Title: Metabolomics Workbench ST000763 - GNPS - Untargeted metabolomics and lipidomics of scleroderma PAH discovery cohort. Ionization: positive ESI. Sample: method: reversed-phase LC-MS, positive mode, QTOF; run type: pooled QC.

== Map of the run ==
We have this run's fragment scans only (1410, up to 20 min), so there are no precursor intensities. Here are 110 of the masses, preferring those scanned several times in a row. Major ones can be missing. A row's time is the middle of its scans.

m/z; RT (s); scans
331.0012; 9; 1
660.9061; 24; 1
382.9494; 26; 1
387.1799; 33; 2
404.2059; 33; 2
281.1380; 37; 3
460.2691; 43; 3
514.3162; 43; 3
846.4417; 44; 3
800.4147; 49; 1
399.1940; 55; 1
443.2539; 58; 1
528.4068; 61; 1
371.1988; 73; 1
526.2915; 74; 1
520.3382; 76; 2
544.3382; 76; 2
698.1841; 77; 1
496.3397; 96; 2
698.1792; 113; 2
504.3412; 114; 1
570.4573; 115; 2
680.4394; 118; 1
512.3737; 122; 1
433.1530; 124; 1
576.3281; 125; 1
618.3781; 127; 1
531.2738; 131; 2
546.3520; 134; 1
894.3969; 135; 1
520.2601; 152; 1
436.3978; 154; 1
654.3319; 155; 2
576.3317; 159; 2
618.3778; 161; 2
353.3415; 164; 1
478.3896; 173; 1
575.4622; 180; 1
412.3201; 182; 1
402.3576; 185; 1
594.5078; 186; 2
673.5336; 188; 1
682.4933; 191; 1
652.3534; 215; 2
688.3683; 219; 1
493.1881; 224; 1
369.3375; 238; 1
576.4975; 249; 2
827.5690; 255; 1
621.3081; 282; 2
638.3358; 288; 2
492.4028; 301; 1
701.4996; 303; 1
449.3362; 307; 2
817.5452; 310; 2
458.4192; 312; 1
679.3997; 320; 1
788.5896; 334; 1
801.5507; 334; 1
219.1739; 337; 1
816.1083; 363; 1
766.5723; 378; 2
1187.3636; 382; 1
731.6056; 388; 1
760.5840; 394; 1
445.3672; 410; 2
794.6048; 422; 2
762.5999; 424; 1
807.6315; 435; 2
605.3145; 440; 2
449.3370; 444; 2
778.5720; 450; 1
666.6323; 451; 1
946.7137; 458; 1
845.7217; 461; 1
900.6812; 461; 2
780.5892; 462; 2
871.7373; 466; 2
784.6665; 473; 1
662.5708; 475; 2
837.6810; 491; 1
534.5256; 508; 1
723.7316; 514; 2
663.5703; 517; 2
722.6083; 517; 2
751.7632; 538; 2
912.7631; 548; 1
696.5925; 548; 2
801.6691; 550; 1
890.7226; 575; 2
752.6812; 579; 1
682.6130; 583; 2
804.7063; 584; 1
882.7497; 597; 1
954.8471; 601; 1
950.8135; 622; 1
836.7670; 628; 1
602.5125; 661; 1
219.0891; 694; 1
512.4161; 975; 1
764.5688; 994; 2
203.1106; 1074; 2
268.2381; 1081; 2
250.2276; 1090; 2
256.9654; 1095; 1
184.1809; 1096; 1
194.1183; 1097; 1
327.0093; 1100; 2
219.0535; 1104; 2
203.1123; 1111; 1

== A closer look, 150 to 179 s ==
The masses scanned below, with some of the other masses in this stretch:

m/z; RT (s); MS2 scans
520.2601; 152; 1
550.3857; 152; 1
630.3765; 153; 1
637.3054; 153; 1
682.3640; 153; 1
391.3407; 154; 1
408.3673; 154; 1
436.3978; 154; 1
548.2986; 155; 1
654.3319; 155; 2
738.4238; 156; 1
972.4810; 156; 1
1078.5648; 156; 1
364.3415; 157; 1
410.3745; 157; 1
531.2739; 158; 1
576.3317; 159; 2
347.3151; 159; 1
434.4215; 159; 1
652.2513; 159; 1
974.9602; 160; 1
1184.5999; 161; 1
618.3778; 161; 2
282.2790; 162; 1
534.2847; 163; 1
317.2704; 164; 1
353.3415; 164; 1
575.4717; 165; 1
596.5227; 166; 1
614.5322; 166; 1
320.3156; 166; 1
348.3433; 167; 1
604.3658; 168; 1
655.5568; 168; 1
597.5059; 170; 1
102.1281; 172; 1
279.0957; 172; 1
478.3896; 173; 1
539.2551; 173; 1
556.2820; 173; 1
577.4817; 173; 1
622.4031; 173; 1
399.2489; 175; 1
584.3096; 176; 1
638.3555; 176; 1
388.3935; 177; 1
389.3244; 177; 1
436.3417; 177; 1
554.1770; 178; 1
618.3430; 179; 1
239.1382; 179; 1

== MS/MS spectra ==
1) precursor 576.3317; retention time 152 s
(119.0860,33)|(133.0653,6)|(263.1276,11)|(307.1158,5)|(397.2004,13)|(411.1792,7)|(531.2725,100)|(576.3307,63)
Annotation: Low-mass fragments fit 119.0860 C9H11+. Formula candidates: C28H51NO9P+, score 0.14.

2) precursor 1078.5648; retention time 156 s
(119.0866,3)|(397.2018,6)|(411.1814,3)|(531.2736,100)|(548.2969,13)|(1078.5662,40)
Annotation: Tentative composition C66H80NO12+. This ion alone may not settle the call. Some main peaks are unassigned, so the spectrum may be mixed.

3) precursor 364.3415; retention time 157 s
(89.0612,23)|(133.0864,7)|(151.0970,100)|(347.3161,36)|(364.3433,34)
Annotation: [M+NH4]+ of C20H42O4; probably 2-[2-(2-tetradecoxyethoxy)ethoxy]ethanol, CCCCCCCCCCCCCCOCCOCCOCCO or a near isomer. Class: Organooxygen compounds.
Peaks:
  151.0970 = C6H15O4+
  347.3161 = C20H43O4+ loss of NH3
  364.3433 = C20H46NO4+ precursor

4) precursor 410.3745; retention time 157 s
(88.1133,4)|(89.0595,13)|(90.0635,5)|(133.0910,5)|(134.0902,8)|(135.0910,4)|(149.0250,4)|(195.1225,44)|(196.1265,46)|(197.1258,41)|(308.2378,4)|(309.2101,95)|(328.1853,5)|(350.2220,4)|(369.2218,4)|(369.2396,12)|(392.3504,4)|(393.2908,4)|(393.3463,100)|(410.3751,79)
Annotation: Tentative composition C22H50NO5+. The selected precursor is its M+2 isotope peak.

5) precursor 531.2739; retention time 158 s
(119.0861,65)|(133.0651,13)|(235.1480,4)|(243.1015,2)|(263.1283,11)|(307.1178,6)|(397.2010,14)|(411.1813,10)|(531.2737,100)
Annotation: Tentative composition C33H39O6+. This ion alone may not settle the call.
Peaks:
  119.0861 = C9H11+
  133.0651 = C9H9O+
  235.1480 = C18H19+
  263.1283 = C15H19O4+
  307.1178 = C16H19O6+
  397.2010 = C24H29O5+
  411.1813 = C24H27O6+
  531.2737 = C33H39O6+ precursor

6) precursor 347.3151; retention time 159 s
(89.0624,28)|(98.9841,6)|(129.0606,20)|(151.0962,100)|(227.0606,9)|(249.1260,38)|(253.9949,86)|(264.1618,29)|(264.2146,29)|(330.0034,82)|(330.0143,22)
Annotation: Comes out with scan 3, and the two masses fit one molecule, C20H42O4, as [M+NH4]+ there and [M+H]+ here. So this ion is probably C20H43O4+.

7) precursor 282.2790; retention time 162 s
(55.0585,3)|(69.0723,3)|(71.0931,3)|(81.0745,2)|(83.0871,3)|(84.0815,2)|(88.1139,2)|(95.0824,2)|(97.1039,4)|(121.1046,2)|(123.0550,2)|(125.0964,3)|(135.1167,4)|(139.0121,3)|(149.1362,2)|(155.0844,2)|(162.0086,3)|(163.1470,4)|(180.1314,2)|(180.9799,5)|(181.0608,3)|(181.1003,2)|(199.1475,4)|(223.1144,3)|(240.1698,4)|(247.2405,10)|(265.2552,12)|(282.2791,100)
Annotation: The ion is C18H36NO+.

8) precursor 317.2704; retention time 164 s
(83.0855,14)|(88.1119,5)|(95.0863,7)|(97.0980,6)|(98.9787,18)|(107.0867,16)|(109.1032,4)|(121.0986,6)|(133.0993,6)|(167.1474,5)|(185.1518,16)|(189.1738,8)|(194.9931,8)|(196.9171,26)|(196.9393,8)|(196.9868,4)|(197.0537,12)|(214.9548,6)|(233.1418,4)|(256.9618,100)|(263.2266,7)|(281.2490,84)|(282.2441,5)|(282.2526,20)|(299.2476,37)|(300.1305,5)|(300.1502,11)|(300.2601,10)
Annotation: The ion is C18H37O4+. A better scan would help confirm this.

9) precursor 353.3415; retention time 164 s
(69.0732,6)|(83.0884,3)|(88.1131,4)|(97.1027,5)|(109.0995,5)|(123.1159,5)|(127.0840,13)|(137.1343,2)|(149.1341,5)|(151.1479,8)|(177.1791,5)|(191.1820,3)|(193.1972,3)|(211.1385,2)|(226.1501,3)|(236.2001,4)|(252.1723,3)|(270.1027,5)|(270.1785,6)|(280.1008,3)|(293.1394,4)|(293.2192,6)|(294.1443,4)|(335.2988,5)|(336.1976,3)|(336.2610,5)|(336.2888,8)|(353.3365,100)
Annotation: Low-mass fragments fit 151.1479 C11H19+, 88.1131 C5H14N+.

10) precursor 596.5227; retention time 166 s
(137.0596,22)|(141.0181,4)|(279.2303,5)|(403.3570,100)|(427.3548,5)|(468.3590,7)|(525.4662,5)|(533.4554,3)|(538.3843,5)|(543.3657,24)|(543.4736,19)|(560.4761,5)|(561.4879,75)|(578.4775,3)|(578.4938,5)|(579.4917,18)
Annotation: The ion is C36H70NO5+. This ion alone may not settle the call.

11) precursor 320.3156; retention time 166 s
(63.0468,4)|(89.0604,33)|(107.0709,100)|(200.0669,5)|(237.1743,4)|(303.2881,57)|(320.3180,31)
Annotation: [M+NH4]+ of C18H38O3; a weak lead is 2-(2-tetradecoxyethoxy)ethanol, CCCCCCCCCCCCCCOCCOCCO or something close to it.
Peaks:
  107.0709 = C4H11O3+
  303.2881 = C18H39O3+ loss of NH3
  320.3180 = C18H42NO3+ precursor

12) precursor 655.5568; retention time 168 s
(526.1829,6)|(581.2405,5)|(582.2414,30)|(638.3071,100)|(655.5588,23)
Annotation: Tentative composition C38H75N2O6+. This ion alone may not settle the call. Some main peaks are unassigned, so the spectrum may be mixed.

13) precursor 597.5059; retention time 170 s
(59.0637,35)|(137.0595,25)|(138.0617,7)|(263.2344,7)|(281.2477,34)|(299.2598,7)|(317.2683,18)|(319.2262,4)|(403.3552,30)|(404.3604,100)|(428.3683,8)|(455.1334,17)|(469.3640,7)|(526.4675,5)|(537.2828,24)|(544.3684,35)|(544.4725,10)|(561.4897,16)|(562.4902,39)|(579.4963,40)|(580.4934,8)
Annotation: Precursor loses H2O to 579.4963, 2 H2O to 561.4897.

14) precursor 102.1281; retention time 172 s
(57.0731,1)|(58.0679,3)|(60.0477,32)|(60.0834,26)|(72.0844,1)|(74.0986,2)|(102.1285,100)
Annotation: Tentative composition C6H16N+.

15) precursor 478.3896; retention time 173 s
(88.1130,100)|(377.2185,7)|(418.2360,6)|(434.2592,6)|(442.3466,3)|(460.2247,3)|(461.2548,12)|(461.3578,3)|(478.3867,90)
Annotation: The ion is C29H52NO4+. A better scan would help confirm this.
Peaks:
  88.1130 = C5H14N+
  478.3867 = C29H52NO4+ precursor

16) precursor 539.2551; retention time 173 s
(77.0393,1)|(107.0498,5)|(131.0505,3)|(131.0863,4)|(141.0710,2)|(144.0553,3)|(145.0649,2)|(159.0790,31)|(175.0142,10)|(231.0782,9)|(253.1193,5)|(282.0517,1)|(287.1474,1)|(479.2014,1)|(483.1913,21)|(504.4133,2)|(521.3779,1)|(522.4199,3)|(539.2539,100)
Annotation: Low-mass fragments fit 144.0553 C8H6N3+, 141.0710 C11H9+, 131.0863 C10H11+, 107.0498 C7H7O+.

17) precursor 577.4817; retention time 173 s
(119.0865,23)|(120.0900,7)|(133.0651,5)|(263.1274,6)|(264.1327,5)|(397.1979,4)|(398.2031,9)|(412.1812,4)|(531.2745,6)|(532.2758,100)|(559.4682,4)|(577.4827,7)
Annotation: Tentative composition C36H65O5+. A better scan would help confirm this. Some main peaks are unassigned, so the spectrum may be mixed.

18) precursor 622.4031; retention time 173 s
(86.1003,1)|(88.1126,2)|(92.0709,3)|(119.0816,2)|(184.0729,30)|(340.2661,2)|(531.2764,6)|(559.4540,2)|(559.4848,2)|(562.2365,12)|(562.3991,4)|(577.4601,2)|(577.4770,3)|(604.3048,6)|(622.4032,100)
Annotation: Low-mass fragments fit 119.0816 C4H11N2O2+, 92.0709 C3H10NO2+, 88.1126 C5H14N+.

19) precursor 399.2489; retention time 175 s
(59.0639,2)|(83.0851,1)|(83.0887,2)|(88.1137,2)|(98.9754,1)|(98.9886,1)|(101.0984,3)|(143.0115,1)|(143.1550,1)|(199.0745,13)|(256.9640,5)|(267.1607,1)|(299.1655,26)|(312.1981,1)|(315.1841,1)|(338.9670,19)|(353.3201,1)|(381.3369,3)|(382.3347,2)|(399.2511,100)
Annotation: Tentative composition C18H40O7P+.

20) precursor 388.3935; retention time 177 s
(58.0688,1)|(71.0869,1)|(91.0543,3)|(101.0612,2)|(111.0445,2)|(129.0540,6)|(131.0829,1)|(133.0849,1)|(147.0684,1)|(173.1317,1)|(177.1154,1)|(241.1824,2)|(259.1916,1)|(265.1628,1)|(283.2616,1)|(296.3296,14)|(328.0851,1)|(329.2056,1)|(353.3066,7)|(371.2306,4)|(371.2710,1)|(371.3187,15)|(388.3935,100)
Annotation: The ion is C27H50N+.

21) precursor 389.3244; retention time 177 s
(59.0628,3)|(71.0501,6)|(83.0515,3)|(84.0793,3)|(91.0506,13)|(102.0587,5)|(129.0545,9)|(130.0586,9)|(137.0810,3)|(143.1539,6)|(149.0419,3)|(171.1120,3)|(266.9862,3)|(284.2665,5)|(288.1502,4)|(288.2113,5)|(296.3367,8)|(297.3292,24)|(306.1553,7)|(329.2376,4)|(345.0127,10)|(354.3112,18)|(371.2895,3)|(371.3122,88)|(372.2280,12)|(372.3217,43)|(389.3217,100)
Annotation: Low-mass fragments fit 143.1539 C8H19N2+, 71.0501 C4H7O+.

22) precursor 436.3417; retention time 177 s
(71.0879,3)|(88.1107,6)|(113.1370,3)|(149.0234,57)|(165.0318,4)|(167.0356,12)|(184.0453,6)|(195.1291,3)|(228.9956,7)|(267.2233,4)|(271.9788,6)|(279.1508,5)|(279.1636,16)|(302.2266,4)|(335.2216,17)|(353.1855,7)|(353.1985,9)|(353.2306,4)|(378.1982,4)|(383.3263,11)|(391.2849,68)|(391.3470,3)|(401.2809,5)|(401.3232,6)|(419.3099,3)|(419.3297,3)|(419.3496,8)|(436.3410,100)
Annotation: Tentative composition C26H46NO4+. Class: Benzene and substituted derivatives. A better scan would help confirm this.
Chance of each structure for C26H42O4 [M+NH4]+:
  Diisononyl phthalate, CC(C)CCCCCCOC(=O)c1ccccc1C(=O)OCCCCCCC(C)C, p=0.08
  Octyl decyl phthalate, CCCCCCCCCCOC(=O)c1ccccc1C(=O)OCCCCCCCC, p=0.04
  Dinonyl phthalate, CCCCCCCCCOC(=O)c1ccccc1C(=O)OCCCCCCCCC, p=0.03
  2-octadecoxycarbonylbenzoic acid, CCCCCCCCCCCCCCCCCCOC(=O)c1ccccc1C(=O)O, p=0.03
  2-(11-methylheptadecoxycarbonyl)benzoic acid, CCCCCCC(C)CCCCCCCCCCOC(=O)c1ccccc1C(=O)O, p=0.03
  other, p=0.79
Peaks:
  149.0234 = C8H5O3+
  335.2216 = C20H31O4+
  391.2849 = C24H39O4+ loss of C2H7N
  436.3410 = C26H46NO4+ precursor

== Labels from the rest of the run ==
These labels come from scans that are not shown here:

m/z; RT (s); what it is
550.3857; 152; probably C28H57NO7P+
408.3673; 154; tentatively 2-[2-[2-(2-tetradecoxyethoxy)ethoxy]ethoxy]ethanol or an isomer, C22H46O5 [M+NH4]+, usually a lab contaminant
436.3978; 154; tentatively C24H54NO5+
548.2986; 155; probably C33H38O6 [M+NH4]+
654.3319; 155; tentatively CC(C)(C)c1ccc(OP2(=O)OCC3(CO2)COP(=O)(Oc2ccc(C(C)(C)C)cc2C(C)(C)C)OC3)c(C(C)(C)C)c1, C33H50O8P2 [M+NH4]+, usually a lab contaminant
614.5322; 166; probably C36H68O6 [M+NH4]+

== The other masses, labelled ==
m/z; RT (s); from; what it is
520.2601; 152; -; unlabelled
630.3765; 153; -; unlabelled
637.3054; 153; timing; probably [M+H]+ of the molecule that gives 654.3319 (C33H50O8P2), usually a lab contaminant
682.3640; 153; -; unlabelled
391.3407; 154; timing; probably [M+H]+ of the molecule that gives 408.3673 (C22H46O5), usually a lab contaminant
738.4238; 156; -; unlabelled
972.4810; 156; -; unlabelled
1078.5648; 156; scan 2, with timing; probably [2M+NH4]+ of the molecule that gives 548.2986 (C33H38O6)
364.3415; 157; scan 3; likely 2-[2-(2-tetradecoxyethoxy)ethoxy]ethanol or an isomer, C20H42O4 [M+NH4]+, usually a lab contaminant
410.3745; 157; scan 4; perhaps an isotope peak of C22H50NO5+
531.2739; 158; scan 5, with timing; probably [M+H]+ of the molecule that gives 548.2986 (C33H38O6)
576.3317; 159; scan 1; unlabelled
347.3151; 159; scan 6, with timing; probably [M+H]+ of the molecule that gives 364.3415 (likely 2-[2-(2-tetradecoxyethoxy)ethoxy]ethanol or an isomer), usually a lab contaminant
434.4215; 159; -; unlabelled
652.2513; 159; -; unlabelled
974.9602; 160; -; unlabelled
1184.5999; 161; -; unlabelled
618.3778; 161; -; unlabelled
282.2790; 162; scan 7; probably C18H36NO+
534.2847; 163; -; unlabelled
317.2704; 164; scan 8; probably C18H37O4+
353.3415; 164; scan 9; unlabelled
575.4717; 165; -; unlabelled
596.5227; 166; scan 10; probably C36H70NO5+
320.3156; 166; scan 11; tentatively 2-(2-tetradecoxyethoxy)ethanol or an isomer, C18H38O3 [M+NH4]+, usually a lab contaminant
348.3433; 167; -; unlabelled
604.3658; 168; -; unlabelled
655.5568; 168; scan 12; tentatively C38H75N2O6+ (the spectrum may be mixed)
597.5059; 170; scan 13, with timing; probably [M+H]+ of the molecule that gives 614.5322 (C36H68O6)
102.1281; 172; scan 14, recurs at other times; tentatively C6H16N+ (perhaps background, or a peak's tail)
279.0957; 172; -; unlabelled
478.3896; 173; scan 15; probably C29H52NO4+
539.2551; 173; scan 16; unlabelled
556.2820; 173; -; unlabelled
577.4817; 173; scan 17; tentatively C36H65O5+ (the spectrum may be mixed)
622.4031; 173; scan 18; unlabelled
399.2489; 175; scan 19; tentatively C18H40O7P+
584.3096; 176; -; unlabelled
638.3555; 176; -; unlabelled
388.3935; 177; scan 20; probably C27H50N+
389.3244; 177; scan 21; unlabelled
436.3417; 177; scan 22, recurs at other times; tentatively C26H46NO4+ (perhaps background, or a peak's tail)
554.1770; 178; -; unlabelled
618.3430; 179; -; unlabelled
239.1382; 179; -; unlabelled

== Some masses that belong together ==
- At 154 s, 2 masses probably come from one molecule, tentatively 2-[2-[2-(2-tetradecoxyethoxy)ethoxy]ethoxy]ethanol or an isomer (C22H46O5), usually a lab contaminant: 408.3673 [M+NH4]+ and 391.3407 [M+H]+.
- At 155 s, 3 masses probably come from one molecule, C33H38O6: 548.2986 [M+NH4]+, 531.2739 [M+H]+ and 1078.5648 [2M+NH4]+.
- At 155 s, 2 masses probably come from one molecule, tentatively CC(C)(C)c1ccc(OP2(=O)OCC3(CO2)COP(=O)(Oc2ccc(C(C)(C)C)cc2C(C)(C)C)OC3)c(C(C)(C)C)c1 (C33H50O8P2), usually a lab contaminant: 654.3319 [M+NH4]+ and 637.3054 [M+H]+.
- At 157 s, 2 masses probably come from one molecule, likely 2-[2-(2-tetradecoxyethoxy)ethoxy]ethanol or an isomer (C20H42O4), usually a lab contaminant: 364.3415 [M+NH4]+ and 347.3151 [M+H]+.
- At 166 s, 2 masses probably come from one molecule, C36H68O6: 614.5322 [M+NH4]+ and 597.5059 [M+H]+.